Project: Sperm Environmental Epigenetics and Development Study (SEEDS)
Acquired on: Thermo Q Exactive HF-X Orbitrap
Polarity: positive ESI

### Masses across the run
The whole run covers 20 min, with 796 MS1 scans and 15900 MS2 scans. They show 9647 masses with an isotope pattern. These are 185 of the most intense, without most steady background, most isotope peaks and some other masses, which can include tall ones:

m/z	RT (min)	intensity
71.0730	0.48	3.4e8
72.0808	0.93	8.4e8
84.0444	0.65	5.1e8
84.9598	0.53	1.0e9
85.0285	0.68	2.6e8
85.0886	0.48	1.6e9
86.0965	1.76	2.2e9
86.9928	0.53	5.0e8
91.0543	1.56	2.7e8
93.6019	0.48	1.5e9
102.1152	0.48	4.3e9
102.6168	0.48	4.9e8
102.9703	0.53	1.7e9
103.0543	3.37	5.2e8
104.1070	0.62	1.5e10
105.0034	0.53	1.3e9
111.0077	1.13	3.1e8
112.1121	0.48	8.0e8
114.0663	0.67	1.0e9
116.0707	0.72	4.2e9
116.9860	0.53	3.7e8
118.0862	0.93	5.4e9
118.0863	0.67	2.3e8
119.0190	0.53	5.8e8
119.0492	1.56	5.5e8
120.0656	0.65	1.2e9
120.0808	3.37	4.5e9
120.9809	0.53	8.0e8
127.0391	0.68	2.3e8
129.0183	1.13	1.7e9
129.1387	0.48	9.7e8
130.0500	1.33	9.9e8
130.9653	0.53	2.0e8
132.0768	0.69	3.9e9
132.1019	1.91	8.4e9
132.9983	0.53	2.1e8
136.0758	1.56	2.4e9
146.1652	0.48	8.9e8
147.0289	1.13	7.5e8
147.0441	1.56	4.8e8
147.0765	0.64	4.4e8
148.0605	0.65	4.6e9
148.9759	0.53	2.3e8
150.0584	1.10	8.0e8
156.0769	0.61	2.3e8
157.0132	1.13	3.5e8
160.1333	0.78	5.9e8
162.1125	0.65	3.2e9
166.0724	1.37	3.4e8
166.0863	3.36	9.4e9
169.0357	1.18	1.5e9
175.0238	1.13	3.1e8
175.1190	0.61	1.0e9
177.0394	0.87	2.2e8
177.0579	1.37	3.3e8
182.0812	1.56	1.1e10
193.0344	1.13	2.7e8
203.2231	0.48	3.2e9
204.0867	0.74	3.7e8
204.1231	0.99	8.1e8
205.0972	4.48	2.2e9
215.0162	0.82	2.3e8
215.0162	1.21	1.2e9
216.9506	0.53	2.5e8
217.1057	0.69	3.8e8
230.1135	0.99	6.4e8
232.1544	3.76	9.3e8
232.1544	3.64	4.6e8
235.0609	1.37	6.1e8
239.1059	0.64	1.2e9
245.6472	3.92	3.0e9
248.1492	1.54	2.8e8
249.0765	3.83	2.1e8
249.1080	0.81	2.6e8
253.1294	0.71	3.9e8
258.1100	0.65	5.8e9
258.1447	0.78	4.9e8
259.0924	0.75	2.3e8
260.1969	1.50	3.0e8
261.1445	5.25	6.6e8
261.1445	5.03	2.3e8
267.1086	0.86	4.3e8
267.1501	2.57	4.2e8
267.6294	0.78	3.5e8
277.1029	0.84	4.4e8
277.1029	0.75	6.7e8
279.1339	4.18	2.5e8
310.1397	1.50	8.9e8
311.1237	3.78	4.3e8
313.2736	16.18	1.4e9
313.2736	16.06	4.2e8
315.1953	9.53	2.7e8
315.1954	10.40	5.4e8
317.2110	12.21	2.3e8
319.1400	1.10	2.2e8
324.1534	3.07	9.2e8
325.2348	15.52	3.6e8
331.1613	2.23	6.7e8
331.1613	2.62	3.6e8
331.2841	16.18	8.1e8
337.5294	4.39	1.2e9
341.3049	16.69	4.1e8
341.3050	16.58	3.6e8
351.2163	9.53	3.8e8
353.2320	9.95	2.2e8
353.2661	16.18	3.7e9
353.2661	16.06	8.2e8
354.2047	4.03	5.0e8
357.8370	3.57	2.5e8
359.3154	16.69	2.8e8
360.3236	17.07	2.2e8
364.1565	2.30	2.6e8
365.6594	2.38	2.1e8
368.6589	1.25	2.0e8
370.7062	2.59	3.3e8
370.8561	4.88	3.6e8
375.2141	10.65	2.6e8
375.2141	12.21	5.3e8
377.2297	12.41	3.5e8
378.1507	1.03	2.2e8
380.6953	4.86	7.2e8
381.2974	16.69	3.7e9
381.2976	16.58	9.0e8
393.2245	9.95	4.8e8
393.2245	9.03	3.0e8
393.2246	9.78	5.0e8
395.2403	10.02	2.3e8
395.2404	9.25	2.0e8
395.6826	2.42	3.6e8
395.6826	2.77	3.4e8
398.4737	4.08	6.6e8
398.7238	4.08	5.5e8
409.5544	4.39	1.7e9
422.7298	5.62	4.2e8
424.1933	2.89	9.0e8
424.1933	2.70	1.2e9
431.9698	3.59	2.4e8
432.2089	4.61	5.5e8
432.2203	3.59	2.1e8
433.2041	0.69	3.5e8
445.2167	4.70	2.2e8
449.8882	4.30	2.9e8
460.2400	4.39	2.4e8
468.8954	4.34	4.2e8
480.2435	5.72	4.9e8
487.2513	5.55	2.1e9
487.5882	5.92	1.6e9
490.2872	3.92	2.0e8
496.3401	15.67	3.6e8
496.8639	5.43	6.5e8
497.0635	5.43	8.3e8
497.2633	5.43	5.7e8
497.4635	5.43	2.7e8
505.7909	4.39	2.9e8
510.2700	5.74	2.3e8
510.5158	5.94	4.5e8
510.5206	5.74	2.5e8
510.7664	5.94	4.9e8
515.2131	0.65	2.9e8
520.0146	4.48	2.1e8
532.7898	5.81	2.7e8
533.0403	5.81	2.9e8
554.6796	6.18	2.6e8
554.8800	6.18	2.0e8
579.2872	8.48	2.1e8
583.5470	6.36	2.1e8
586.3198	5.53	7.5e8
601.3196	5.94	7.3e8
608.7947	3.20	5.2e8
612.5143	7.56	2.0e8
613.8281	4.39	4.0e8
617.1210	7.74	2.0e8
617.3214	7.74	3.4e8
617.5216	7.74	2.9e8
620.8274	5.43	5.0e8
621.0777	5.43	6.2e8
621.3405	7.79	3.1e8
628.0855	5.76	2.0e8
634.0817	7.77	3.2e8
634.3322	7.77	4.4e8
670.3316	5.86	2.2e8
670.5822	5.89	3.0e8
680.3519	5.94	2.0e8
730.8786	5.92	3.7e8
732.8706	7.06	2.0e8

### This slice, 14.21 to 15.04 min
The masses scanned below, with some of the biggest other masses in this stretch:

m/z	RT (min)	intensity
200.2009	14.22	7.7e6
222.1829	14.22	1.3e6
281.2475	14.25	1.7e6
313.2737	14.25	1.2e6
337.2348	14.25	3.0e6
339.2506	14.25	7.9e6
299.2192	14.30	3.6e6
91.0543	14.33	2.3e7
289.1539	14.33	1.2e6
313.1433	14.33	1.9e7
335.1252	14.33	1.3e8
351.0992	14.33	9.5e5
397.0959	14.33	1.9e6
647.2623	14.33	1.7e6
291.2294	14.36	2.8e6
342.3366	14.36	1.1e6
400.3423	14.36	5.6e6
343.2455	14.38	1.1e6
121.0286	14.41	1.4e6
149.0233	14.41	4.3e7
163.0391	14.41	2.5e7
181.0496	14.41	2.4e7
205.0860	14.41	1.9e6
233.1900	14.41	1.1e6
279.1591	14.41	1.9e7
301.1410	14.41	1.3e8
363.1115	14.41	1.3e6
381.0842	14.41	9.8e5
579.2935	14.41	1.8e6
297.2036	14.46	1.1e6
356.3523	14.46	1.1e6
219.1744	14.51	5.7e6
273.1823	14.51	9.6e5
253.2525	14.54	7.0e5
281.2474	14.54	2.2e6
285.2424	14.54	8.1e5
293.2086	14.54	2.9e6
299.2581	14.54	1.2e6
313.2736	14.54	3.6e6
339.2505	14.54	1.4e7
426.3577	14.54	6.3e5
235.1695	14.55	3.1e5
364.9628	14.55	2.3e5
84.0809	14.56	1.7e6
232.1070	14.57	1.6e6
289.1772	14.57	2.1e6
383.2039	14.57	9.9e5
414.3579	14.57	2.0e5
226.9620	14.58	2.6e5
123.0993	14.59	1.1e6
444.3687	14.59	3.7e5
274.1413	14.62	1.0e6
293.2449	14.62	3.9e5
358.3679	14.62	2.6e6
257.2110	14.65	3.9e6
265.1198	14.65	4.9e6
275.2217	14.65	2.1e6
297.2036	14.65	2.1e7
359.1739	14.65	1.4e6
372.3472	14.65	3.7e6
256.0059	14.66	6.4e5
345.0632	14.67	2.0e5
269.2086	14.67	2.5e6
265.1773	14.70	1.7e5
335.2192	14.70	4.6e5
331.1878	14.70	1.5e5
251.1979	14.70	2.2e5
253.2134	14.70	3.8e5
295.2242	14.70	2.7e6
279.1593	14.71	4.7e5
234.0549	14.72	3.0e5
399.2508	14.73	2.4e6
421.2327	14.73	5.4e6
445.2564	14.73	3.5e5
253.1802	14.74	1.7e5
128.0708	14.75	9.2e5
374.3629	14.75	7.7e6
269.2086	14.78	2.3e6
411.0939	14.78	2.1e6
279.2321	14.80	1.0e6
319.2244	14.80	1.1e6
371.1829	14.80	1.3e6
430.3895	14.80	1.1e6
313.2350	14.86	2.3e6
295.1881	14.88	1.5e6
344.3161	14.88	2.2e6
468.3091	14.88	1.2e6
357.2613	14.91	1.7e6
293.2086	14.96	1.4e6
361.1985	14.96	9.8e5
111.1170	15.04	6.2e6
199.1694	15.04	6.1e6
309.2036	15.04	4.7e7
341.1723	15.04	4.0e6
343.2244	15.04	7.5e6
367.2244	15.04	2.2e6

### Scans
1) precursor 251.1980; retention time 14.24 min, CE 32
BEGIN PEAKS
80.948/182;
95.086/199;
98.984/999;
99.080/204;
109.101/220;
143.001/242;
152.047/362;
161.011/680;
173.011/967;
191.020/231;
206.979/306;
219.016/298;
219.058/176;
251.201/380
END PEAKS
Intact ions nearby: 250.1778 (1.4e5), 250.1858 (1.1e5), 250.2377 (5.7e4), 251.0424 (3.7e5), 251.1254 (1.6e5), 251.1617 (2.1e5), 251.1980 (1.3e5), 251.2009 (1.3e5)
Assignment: By mass alone: 99.080 C6H11O+. Formula: undetermined. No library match. The spectrum may be mixed.

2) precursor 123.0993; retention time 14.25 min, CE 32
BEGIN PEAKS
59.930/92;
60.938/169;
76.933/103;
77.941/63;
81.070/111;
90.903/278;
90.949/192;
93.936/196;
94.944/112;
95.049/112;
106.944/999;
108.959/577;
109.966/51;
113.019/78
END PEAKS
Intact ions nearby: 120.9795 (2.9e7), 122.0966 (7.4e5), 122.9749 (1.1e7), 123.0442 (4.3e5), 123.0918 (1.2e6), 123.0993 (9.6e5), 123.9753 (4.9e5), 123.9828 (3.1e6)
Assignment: Formula: undetermined. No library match. The spectrum may be mixed.

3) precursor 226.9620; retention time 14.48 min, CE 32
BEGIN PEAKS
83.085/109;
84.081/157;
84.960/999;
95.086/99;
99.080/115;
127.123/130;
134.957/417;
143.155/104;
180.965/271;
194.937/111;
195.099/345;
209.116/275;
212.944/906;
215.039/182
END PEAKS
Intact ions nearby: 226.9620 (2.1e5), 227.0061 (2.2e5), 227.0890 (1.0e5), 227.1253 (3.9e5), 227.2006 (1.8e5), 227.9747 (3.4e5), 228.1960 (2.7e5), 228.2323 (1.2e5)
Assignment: Formula: undetermined. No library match. The spectrum may be mixed.

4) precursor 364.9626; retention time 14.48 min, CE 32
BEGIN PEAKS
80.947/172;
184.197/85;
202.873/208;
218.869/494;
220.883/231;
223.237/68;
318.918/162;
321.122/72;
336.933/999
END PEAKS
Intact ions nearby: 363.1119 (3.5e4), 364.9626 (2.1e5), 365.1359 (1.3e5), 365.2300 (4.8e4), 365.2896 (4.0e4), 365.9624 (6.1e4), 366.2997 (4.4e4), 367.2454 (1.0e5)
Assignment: Likely inorganic or metal-containing ion. The spectrum may be mixed.

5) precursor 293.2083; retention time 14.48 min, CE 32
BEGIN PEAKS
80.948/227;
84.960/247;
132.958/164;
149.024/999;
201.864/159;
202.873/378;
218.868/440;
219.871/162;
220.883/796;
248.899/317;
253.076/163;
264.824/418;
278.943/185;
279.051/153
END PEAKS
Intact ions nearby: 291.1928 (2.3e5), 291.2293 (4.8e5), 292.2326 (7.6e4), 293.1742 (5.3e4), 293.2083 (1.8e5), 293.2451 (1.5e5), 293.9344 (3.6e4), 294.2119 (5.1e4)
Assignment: Likely inorganic or metal-containing ion. The spectrum may be mixed.

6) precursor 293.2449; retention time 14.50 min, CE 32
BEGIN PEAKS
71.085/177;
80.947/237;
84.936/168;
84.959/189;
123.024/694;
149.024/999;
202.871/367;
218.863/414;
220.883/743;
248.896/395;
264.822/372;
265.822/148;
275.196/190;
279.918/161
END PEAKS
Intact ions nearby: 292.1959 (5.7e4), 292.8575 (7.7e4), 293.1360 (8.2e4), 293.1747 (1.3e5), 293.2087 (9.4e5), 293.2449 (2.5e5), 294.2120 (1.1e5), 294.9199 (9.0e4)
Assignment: Likely inorganic or metal-containing ion. This scan alone may not settle the call. The spectrum may be mixed.

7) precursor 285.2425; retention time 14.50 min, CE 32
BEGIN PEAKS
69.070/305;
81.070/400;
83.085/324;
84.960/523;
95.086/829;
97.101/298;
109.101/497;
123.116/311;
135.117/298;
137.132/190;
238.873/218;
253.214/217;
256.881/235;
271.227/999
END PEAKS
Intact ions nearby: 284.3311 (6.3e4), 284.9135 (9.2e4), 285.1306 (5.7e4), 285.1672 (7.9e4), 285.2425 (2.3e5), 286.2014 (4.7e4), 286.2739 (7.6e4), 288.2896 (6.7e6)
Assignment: Ion C17H33O3+, likely [M+H]+ of C17H32O3; structure open.
Fragment ions: m/z 69.070 C5H9+ | m/z 81.070 C6H9+ | m/z 83.085 C6H11+ | m/z 95.086 C7H11+ (C10H22O3 lost) | m/z 97.101 C7H13+ (C10H20O3 lost) | m/z 109.101 C8H13+ (C9H20O3 lost) | m/z 123.116 C9H15+ (C8H18O3 lost) | m/z 135.117 C10H15+ | m/z 137.132 C10H17+ (C7H16O3 lost) | m/z 271.227 C16H31O3+ (CH2 lost)

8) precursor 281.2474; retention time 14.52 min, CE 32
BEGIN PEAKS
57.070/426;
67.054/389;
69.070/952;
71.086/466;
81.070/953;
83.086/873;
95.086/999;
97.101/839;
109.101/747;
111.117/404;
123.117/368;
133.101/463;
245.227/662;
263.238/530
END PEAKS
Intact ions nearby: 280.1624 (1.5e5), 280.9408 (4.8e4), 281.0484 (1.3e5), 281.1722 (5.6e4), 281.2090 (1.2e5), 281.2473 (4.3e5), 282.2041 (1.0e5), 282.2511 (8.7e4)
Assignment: Ion formula C18H33O2+; adduct and structure open.
Fragment ions: m/z 57.070 C4H9+ | m/z 67.054 C5H7+ | m/z 69.070 C5H9+ | m/z 71.086 C5H11+ | m/z 81.070 C6H9+ | m/z 83.086 C6H11+ (C12H22O2 lost) | m/z 95.086 C7H11+ (C11H22O2 lost) | m/z 97.101 C7H13+ (C11H20O2 lost) | m/z 109.101 C8H13+ (C10H20O2 lost) | m/z 111.117 C8H15+ (C10H18O2 lost) | m/z 123.117 C9H15+ (C9H18O2 lost) | m/z 133.101 C10H13+ | m/z 245.227 C18H29+ (2 H2O lost) | m/z 263.238 C18H31O+ (H2O lost)

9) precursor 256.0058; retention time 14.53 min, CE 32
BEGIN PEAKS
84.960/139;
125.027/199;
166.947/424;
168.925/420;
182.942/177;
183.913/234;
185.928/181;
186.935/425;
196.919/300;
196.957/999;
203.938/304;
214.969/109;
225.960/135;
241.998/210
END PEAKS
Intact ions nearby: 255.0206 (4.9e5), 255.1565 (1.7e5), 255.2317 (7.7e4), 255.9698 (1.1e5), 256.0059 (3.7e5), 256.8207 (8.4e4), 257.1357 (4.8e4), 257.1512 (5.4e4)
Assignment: Likely inorganic or metal-containing ion.

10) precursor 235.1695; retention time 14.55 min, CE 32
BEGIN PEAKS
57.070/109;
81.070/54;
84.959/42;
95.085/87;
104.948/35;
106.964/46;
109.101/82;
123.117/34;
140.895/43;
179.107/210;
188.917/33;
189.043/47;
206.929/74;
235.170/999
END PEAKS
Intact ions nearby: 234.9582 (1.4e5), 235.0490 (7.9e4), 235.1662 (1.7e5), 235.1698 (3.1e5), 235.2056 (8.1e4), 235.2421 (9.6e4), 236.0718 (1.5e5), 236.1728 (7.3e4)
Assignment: Ion formula C15H23O2+; adduct and structure open.
Fragment ions: m/z 57.070 C4H9+ (C11H14O2 lost) | m/z 81.070 C6H9+ (C9H14O2 lost) | m/z 95.085 C7H11+ (C8H12O2 lost) | m/z 109.101 C8H13+ (C7H10O2 lost) | m/z 123.117 C9H15+ (C6H8O2 lost) | m/z 179.107 C11H15O2+ (C4H8 lost) | m/z 235.170 C15H23O2+ precursor
Chance of each structure for C15H22O2 [M+H]+: 3,5-Ditert-butyl-4-hydroxybenzaldehyde, CC(C)(C)c1cc(C=O)cc(C(C)(C)C)c1O: 27% | something else: 73%

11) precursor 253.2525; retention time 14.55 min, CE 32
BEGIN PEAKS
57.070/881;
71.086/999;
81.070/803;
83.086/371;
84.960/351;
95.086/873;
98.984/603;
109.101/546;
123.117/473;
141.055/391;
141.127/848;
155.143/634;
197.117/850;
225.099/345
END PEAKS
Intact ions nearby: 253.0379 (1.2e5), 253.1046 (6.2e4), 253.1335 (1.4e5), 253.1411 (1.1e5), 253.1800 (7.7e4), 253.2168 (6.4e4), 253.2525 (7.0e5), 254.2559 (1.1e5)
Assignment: Ion formula C17H33O+; adduct and structure open.
Fragment ions: m/z 57.070 C4H9+ (C13H24O lost) | m/z 71.086 C5H11+ (C12H22O lost) | m/z 81.070 C6H9+ (C11H24O lost) | m/z 83.086 C6H11+ (C11H22O lost) | m/z 95.086 C7H11+ (C10H22O lost) | m/z 109.101 C8H13+ (C9H20O lost) | m/z 123.117 C9H15+ (C8H18O lost) | m/z 141.127 C9H17O+ (C8H16 lost) | m/z 155.143 C10H19O+ (C7H14 lost)

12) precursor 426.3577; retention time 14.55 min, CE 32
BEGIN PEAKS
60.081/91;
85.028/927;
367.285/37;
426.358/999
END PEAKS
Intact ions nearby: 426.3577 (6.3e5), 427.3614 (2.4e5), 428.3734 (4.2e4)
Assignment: Ion formula C25H48NO4+; adduct and structure open.
Fragment ions: m/z 60.081 C3H10N+ | m/z 85.028 C4H5O2+ | m/z 367.285 C22H39O4+ (C3H9N lost) | m/z 426.358 C25H48NO4+ precursor

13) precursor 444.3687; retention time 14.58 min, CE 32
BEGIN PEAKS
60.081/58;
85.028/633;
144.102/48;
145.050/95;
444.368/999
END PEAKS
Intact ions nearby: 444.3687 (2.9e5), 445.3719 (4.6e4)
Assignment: Lipid: CAR 18:0;O (C25H49NO5, [M+H]+). Only the carbons, unsaturation and extra oxygens of the chain are known.
Fragment ions: m/z 60.081 C3H10N+ | m/z 85.028 C4H5O2+ | m/z 144.102 C7H14NO2+ | m/z 145.050 C6H9O4+ | m/z 444.368 C25H50NO5+ precursor

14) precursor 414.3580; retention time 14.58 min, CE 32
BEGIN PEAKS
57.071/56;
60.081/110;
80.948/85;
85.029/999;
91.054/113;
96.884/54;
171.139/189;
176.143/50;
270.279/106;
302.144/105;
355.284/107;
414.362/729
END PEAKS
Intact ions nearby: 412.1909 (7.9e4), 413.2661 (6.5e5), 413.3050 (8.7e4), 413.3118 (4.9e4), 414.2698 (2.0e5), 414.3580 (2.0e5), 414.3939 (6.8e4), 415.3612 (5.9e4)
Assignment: Ranked ion formulas (unconfirmed): C24H48NO4+, score 0.93. Under C24H48NO4+: assigned ions: 355.284 C21H39O4+, 270.279 C17H36NO+, 176.143 C12H18N+, 171.139 C10H19O2+, 91.054 C7H7+, 85.029 C4H5O2+, 60.081 C3H10N+, 57.071 C4H9+. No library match. The spectrum may be mixed.

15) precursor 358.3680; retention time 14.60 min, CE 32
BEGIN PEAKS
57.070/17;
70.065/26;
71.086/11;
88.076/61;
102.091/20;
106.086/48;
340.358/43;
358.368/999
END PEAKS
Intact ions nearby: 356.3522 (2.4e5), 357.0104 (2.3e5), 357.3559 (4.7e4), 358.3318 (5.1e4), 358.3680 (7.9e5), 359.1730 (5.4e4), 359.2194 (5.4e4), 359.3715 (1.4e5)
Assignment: Ion formula C22H48NO2+; adduct and structure open.
Fragment ions: m/z 57.070 C4H9+ | m/z 71.086 C5H11+ | m/z 340.358 C22H46NO+ (H2O lost) | m/z 358.368 C22H48NO2+ precursor

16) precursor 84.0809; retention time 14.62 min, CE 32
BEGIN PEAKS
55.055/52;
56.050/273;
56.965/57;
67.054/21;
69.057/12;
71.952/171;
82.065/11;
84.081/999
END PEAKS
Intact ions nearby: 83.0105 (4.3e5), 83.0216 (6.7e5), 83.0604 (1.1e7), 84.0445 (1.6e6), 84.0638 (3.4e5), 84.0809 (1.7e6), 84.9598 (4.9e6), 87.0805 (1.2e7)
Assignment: Ion formula C5H10N+; adduct and structure open.
Fragment ions: m/z 55.055 C4H7+ (CH3N lost) | m/z 56.050 C3H6N+ (C2H4 lost) | m/z 67.054 C5H7+ (NH3 lost) | m/z 84.081 C5H10N+ precursor
Chance of each structure: Prolinol, OCC1CCCN1 as [M+H-H2O]+: 19% | piperidin-3-ol, OC1CCCNC1 as [M+H-H2O]+: 10% | Tetrahydropyridine, C1=CNCCC1 as [M+H]+: 5% | something else: 66%

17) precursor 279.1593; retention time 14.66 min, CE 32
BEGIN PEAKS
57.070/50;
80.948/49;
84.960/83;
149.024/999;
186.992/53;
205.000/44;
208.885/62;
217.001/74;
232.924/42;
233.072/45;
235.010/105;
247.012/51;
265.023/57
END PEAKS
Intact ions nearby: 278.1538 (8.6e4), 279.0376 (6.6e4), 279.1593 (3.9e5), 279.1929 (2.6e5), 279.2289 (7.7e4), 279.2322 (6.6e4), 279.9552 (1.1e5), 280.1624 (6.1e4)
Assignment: Ion formula C16H23O4+; adduct and structure open.
Fragment ions: m/z 57.070 C4H9+ | m/z 149.024 C8H5O3+ (C8H18O lost)
Chance of each structure for C16H22O4 [M+H]+: O=C1CCC2(CC1)OOC1(O2)C2CC3CC(C2)CC1C3: 11% | Dibutyl phthalate, CCCCOC(=O)c1ccccc1C(=O)OCCCC: 7% | Diisobutyl phthalate, CC(C)COC(=O)c1ccccc1C(=O)OCC(C)C: 5% | Octyl hydrogen phthalate, CCCCCCCCOC(=O)c1ccccc1C(=O)O: 3% | something else: 74%

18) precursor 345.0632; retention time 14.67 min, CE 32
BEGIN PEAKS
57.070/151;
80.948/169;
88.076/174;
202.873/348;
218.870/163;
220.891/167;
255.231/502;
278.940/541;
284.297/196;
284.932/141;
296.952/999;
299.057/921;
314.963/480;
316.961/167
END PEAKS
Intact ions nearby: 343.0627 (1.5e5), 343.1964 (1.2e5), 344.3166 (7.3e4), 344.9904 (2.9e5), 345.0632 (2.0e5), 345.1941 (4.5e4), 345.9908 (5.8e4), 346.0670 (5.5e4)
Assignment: By mass alone: 88.076 C4H10NO+, 57.070 C4H9+. Formula: undetermined. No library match. The spectrum may be mixed.

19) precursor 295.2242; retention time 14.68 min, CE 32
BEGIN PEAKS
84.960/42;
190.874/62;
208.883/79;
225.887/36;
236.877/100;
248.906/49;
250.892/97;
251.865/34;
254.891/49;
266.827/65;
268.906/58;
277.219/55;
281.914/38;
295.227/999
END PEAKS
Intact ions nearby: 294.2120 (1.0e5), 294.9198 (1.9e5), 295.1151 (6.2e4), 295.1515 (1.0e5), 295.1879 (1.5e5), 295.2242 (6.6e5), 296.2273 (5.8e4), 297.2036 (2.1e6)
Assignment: Formula: undetermined. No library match. The spectrum may be mixed.

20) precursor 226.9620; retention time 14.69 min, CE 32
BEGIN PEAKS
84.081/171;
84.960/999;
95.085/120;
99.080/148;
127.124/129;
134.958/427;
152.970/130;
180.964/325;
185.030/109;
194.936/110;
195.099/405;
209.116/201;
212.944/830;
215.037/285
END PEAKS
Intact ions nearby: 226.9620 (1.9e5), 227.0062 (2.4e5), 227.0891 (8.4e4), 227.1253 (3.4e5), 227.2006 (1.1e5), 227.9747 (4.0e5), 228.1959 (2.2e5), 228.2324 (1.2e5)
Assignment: Formula: undetermined. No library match. The spectrum may be mixed.

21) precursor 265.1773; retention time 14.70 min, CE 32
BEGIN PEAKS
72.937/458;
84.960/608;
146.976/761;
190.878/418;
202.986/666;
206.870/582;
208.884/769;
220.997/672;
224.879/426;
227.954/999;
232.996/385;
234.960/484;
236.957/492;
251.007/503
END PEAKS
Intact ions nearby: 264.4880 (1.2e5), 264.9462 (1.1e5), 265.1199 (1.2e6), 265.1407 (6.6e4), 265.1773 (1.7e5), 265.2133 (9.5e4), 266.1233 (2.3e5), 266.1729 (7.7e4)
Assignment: Formula: undetermined. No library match. The spectrum may be mixed.

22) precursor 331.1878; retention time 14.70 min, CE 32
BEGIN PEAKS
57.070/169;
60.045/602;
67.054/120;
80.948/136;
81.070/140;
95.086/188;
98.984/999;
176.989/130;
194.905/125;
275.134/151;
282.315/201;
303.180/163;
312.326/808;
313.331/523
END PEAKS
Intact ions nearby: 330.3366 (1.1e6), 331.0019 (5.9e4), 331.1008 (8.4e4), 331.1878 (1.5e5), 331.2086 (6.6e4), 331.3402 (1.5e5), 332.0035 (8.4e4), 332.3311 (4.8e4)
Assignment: Ion formula probably C18H28NaO4+. This scan alone may not settle the call. The spectrum may be mixed.

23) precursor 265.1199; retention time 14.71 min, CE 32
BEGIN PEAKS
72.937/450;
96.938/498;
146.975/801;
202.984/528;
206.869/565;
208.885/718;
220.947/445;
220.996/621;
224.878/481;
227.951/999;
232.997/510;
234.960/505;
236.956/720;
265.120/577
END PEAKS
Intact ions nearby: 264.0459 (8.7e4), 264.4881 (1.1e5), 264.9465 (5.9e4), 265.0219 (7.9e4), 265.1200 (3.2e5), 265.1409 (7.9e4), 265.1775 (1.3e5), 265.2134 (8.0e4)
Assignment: Formula: undetermined. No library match. The spectrum may be mixed.

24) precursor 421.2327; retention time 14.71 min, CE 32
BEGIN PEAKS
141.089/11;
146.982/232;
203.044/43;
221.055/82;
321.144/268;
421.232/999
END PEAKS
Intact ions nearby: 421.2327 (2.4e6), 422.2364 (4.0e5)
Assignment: Ion C18H39NaO7P+, likely [M+Na]+ of C18H39O7P; structure open.
Fragment ions: m/z 141.089 C6H14NaO2+ | m/z 146.982 C2H5NaO4P+ | m/z 203.044 C6H13NaO4P+ | m/z 221.055 C6H15NaO5P+ | m/z 321.144 C12H27NaO6P+ (C6H12O lost) | m/z 421.232 C18H39NaO7P+ precursor
Chance of each structure for C18H39O7P [M+Na]+: Tri(butoxyethyl)phosphate, CCCCOCCOP(=O)(OCCOCCCC)OCCOCCCC: 17% | something else: 83%

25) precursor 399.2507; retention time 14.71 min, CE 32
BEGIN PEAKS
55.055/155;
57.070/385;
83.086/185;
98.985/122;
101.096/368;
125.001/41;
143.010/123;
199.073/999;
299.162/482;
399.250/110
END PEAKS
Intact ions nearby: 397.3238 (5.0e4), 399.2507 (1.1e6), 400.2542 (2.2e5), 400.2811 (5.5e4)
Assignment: Elutes with scan 24, and the two masses fit one molecule, C18H39O7P, as [M+Na]+ there and [M+H]+ here. Tri(butoxyethyl)phosphate, CCCCOCCOP(=O)(OCCOCCCC)OCCOCCCC; C18H39O7P, [M+H]+. No standard was run.
Fragment ions: m/z 55.055 C4H7+ | m/z 57.070 C4H9+ from *CCCC | m/z 83.086 C6H11+ | m/z 98.985 H4O4P+ | m/z 101.096 C6H13O+ from *CCOCCCC | m/z 125.001 C2H6O4P+ | m/z 143.010 C2H8O5P+ | m/z 199.073 C6H16O5P+ | m/z 299.162 C12H28O6P+ from *OP(=O)(OCCOCCCC)OCCOCCCC | m/z 399.250 C18H40O7P+ precursor
Chance of each structure for C18H39O7P [M+H]+: Tri(butoxyethyl)phosphate, CCCCOCCOP(=O)(OCCOCCCC)OCCOCCCC: 97% | something else: 3%

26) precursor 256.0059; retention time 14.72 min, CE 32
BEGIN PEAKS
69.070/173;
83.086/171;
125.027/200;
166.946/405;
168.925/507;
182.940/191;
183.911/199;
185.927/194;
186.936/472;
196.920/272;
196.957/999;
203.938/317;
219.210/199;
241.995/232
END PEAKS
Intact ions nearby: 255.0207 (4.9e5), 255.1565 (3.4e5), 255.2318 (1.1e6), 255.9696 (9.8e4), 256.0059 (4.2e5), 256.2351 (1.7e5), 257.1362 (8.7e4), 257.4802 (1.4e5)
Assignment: Probably not a sample metabolite as such: iron adduct ion, FeC6H16O5S+.

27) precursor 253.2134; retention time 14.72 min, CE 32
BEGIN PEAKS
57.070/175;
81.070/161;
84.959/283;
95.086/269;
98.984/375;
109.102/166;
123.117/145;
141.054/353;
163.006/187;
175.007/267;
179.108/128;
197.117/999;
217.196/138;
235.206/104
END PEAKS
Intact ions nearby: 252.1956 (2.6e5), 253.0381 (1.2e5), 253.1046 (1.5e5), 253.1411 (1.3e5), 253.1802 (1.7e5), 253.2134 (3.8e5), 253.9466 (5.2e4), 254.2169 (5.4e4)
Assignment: By mass alone: 57.070 C4H9+. Formula: undetermined. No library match. The spectrum may be mixed.

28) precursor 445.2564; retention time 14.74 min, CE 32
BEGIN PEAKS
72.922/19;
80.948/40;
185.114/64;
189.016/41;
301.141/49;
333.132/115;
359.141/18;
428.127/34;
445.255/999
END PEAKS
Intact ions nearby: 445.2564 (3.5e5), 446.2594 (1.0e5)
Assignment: Ion C24H38NaO6+, likely [M+Na]+ of C24H38O6; structure open.
Fragment ions: m/z 185.114 C8H18NaO3+ | m/z 189.016 C8H6NaO4+ | m/z 301.141 C16H22NaO4+ (C8H16O2 lost) | m/z 333.132 C16H22NaO6+ (C8H16 lost) | m/z 445.255 C24H38NaO6+ precursor

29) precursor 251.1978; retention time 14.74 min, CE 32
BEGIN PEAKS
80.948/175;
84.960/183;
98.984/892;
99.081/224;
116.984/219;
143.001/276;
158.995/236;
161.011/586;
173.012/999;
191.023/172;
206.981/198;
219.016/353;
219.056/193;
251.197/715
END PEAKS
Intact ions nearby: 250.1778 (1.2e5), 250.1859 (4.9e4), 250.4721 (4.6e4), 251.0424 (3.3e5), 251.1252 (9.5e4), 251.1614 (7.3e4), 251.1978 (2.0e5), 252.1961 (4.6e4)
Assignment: By mass alone: 99.081 C6H11O+. Formula: undetermined. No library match. The spectrum may be mixed.

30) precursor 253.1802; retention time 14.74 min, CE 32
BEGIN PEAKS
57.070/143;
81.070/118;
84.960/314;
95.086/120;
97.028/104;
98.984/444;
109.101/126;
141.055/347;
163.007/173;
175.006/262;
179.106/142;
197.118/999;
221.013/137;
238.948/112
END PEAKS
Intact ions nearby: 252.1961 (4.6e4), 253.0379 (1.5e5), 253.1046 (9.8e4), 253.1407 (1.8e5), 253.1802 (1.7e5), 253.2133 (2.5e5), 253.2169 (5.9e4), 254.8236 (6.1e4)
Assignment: Ion formula probably C15H25O3+. The spectrum may be mixed.
Fragment ions: m/z 57.070 C4H9+ (C11H16O3 lost) | m/z 81.070 C6H9+ (C9H16O3 lost) | m/z 95.086 C7H11+ (C8H14O3 lost) | m/z 97.028 C5H5O2+ (C10H20O lost) | m/z 109.101 C8H13+ (C7H12O3 lost) | m/z 141.055 C7H9O3+ (C8H16 lost) | m/z 179.106 C11H15O2+ (C4H10O lost) | m/z 197.118 C11H17O3+ (C4H8 lost)

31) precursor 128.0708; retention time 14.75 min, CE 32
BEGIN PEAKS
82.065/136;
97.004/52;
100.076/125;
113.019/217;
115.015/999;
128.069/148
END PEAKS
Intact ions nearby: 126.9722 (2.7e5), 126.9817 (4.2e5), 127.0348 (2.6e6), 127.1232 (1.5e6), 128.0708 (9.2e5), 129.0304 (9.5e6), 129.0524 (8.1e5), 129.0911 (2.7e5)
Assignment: Ion formula C6H10NO2+; adduct and structure open. This scan alone may not settle the call. Much of the strong signal is not assigned to this ion.

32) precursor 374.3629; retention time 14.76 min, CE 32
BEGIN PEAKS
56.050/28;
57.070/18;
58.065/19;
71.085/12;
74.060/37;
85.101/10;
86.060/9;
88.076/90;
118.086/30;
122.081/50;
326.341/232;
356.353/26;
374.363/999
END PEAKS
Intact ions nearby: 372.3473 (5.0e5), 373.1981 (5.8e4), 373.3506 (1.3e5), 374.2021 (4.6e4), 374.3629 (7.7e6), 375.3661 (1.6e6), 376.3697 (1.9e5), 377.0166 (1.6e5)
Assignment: Tentatively N,N-bis(2-hydroxyethyl)octadecan-1-amine oxide, CCCCCCCCCCCCCCCCCC[N+]([O-])(CCO)CCO or a related isomer (C22H47NO3, [M+H]+).
Fragment ions: m/z 56.050 C3H6N+ | m/z 57.070 C4H9+ | m/z 58.065 C3H8N+ | m/z 71.085 C5H11+ | m/z 74.060 C3H8NO+ | m/z 85.101 C6H13+ | m/z 86.060 C4H8NO+ | m/z 88.076 C4H10NO+ | m/z 118.086 C5H12NO2+ | m/z 122.081 C4H12NO3+ | m/z 326.341 C21H44NO+ (CH4O2 lost) | m/z 356.353 C22H46NO2+ (H2O lost) | m/z 374.363 C22H48NO3+ precursor

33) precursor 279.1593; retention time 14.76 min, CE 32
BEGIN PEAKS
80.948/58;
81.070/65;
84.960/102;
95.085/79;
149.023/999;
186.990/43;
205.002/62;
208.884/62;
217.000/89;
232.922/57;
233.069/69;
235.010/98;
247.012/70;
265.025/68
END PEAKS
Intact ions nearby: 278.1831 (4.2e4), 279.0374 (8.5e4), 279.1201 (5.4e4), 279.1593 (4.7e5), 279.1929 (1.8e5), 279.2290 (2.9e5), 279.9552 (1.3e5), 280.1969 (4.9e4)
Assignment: Ion formula C16H23O4+; adduct and structure open.
Fragment ions: m/z 81.070 C6H9+ (C10H14O4 lost) | m/z 95.085 C7H11+ (C9H12O4 lost) | m/z 149.023 C8H5O3+ (C8H18O lost)
Chance of each structure for C16H22O4 [M+H]+: Dibutyl phthalate, CCCCOC(=O)c1ccccc1C(=O)OCCCC: 26% | Diisobutyl phthalate, CC(C)COC(=O)c1ccccc1C(=O)OCC(C)C: 7% | O=C1CCC2(CC1)OOC1(O2)C2CC3CC(C2)CC1C3: 7% | Octyl hydrogen phthalate, CCCCCCCCOC(=O)c1ccccc1C(=O)O: 4% | something else: 56%

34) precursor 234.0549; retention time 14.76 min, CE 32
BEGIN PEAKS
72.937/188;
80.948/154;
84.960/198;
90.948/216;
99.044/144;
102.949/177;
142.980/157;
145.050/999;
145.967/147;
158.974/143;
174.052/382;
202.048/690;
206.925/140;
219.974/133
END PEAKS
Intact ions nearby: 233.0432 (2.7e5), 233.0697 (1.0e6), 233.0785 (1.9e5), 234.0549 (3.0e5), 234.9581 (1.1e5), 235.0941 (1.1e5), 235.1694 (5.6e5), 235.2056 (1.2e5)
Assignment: By mass alone: 99.044 C5H7O2+. Formula: undetermined. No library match.

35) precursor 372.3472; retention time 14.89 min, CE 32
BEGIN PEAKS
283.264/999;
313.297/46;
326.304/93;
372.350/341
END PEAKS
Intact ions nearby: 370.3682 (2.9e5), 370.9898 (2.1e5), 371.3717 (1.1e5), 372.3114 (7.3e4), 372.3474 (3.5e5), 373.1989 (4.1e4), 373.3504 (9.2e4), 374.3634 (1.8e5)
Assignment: Ion formula C22H46NO3+; adduct and structure open.
Fragment ions: m/z 283.264 C18H35O2+ (C4H11NO lost) | m/z 372.350 C22H46NO3+ precursor

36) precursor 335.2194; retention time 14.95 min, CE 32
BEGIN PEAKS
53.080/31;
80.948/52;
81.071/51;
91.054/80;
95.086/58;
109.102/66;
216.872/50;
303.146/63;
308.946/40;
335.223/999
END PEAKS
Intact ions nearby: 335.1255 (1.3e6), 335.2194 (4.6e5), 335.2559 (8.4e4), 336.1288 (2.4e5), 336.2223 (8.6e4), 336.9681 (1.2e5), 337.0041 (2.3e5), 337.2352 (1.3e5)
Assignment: Ion formula C18H32NaO4+; adduct and structure open. This ion alone may not settle the call.
Fragment ions: m/z 81.071 C6H9+ | m/z 91.054 C7H7+ | m/z 95.086 C7H11+ | m/z 109.102 C8H13+ | m/z 335.223 C18H32NaO4+ precursor

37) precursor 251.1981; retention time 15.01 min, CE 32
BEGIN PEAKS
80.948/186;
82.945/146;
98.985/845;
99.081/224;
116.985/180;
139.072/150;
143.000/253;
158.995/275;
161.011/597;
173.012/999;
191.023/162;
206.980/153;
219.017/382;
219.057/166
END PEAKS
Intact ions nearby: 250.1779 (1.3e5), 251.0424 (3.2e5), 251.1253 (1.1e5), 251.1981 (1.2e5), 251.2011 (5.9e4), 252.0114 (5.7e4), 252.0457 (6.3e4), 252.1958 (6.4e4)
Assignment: By mass alone: 99.081 C6H11O+. Formula: undetermined. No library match. The spectrum may be mixed.

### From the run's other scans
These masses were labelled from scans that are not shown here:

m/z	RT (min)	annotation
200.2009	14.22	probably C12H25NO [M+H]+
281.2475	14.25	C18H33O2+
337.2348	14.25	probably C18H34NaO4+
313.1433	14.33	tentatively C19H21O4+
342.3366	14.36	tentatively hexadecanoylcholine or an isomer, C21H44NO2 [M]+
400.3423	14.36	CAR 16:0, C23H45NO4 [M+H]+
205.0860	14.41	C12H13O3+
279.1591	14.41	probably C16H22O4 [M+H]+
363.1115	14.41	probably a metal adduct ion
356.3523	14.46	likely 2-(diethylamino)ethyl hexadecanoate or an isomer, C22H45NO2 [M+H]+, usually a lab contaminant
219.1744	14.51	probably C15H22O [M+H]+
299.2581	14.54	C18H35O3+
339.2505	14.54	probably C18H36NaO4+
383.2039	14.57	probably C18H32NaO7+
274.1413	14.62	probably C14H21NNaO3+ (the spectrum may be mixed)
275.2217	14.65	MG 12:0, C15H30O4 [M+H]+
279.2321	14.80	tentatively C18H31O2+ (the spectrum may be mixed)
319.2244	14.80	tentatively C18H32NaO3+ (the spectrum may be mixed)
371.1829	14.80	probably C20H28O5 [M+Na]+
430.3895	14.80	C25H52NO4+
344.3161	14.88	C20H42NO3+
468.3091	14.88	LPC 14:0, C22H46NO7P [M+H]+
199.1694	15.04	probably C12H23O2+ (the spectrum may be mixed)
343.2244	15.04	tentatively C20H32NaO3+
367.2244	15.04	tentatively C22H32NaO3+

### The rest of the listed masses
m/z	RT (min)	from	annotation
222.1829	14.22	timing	probably [M+Na]+ of the molecule that gives 200.2009 (C12H25NO)
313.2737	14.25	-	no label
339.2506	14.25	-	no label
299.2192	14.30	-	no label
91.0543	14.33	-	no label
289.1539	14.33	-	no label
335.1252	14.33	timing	probably [M+Na]+ of the molecule that gives 313.1433 (tentatively C19H20O4)
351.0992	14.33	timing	probably [M+K]+ of the molecule that gives 313.1433 (tentatively C19H20O4)
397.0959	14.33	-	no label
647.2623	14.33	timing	probably [2M+Na]+ of the molecule that gives 313.1433 (tentatively C19H20O4)
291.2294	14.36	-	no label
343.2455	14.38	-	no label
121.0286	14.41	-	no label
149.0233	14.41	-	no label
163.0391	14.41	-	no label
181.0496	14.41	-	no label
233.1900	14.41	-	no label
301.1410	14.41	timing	probably [M+Na]+ of the molecule that gives 279.1591 (C16H22O4)
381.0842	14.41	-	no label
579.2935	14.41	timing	probably [2M+Na]+ of the molecule that gives 279.1591 (C16H22O4)
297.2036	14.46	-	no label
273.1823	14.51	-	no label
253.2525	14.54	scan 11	C17H33O+
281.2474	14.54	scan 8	C18H33O2+
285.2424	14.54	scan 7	probably C17H32O3 [M+H]+
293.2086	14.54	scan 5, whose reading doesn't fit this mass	no label
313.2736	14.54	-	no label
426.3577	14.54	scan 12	C25H48NO4+
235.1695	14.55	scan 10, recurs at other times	C15H23O2+ (perhaps background, or a peak's tail)
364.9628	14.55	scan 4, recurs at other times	probably an inorganic or metal-containing ion (perhaps background, or a peak's tail)
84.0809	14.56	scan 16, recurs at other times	C5H10N+ (perhaps background, or a peak's tail)
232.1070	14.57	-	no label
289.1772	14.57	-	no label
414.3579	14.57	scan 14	no label
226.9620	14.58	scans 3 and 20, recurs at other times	no label (perhaps background, or a peak's tail)
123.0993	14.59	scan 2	no label
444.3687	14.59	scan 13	CAR 18:0;O, C25H49NO5 [M+H]+
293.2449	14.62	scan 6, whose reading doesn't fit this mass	no label
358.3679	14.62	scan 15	C22H48NO2+
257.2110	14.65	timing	probably [M+H-H2O]+ of the molecule that gives 275.2217 (MG 12:0)
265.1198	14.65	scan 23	no label
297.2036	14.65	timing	probably [M+Na]+ of the molecule that gives 275.2217 (MG 12:0)
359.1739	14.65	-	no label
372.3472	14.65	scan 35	C22H46NO3+
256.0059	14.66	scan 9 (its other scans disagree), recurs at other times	probably an inorganic or metal-containing ion (perhaps background, or a peak's tail)
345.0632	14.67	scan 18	no label
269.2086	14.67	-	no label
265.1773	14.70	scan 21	no label
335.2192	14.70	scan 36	probably C18H32NaO4+
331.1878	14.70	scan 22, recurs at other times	tentatively C18H28NaO4+ (the spectrum may be mixed) (perhaps background, or a peak's tail)
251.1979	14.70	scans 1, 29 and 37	no label
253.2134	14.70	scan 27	no label
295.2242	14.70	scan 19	no label
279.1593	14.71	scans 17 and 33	C16H23O4+
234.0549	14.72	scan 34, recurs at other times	no label (perhaps background, or a peak's tail)
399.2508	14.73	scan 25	Tri(butoxyethyl)phosphate, C18H39O7P [M+H]+, usually a lab contaminant
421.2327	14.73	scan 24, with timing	probably [M+Na]+ of the molecule that gives 399.2508 (Tri(butoxyethyl)phosphate), usually a lab contaminant
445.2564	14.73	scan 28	probably C24H38O6 [M+Na]+
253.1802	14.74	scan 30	tentatively C15H25O3+ (the spectrum may be mixed)
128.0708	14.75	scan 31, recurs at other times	probably C6H10NO2+ (the spectrum may be mixed) (perhaps background, or a peak's tail)
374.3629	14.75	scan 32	tentatively N,N-bis(2-hydroxyethyl)octadecan-1-amine oxide or an isomer, C22H47NO3 [M+H]+, usually a lab contaminant
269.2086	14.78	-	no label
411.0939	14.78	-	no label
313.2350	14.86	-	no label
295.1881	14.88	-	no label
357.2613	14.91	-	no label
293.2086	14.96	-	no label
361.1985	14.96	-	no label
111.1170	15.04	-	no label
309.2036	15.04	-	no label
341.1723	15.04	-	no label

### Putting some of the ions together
- At 14.22 min, 2 masses probably come from one molecule, C12H25NO: 200.2009 [M+H]+ and 222.1829 [M+Na]+.
- At 14.33 min, 4 masses probably come from one molecule, C19H20O4: 313.1433 [M+H]+, 335.1252 [M+Na]+, 351.0992 [M+K]+ and 647.2623 [2M+Na]+.
- At 14.41 min, 3 masses probably come from one molecule, C16H22O4: 279.1591 [M+H]+, 301.1410 [M+Na]+ and 579.2935 [2M+Na]+.
- At 14.65 min, 3 masses probably come from one molecule, MG 12:0 (C15H30O4): 275.2217 [M+H]+, 297.2036 [M+Na]+ and 257.2110 [M+H-H2O]+.
- At 14.73 min, 2 masses probably come from one molecule, Tri(butoxyethyl)phosphate (C18H39O7P), usually a lab contaminant: 399.2508 [M+H]+ and 421.2327 [M+Na]+.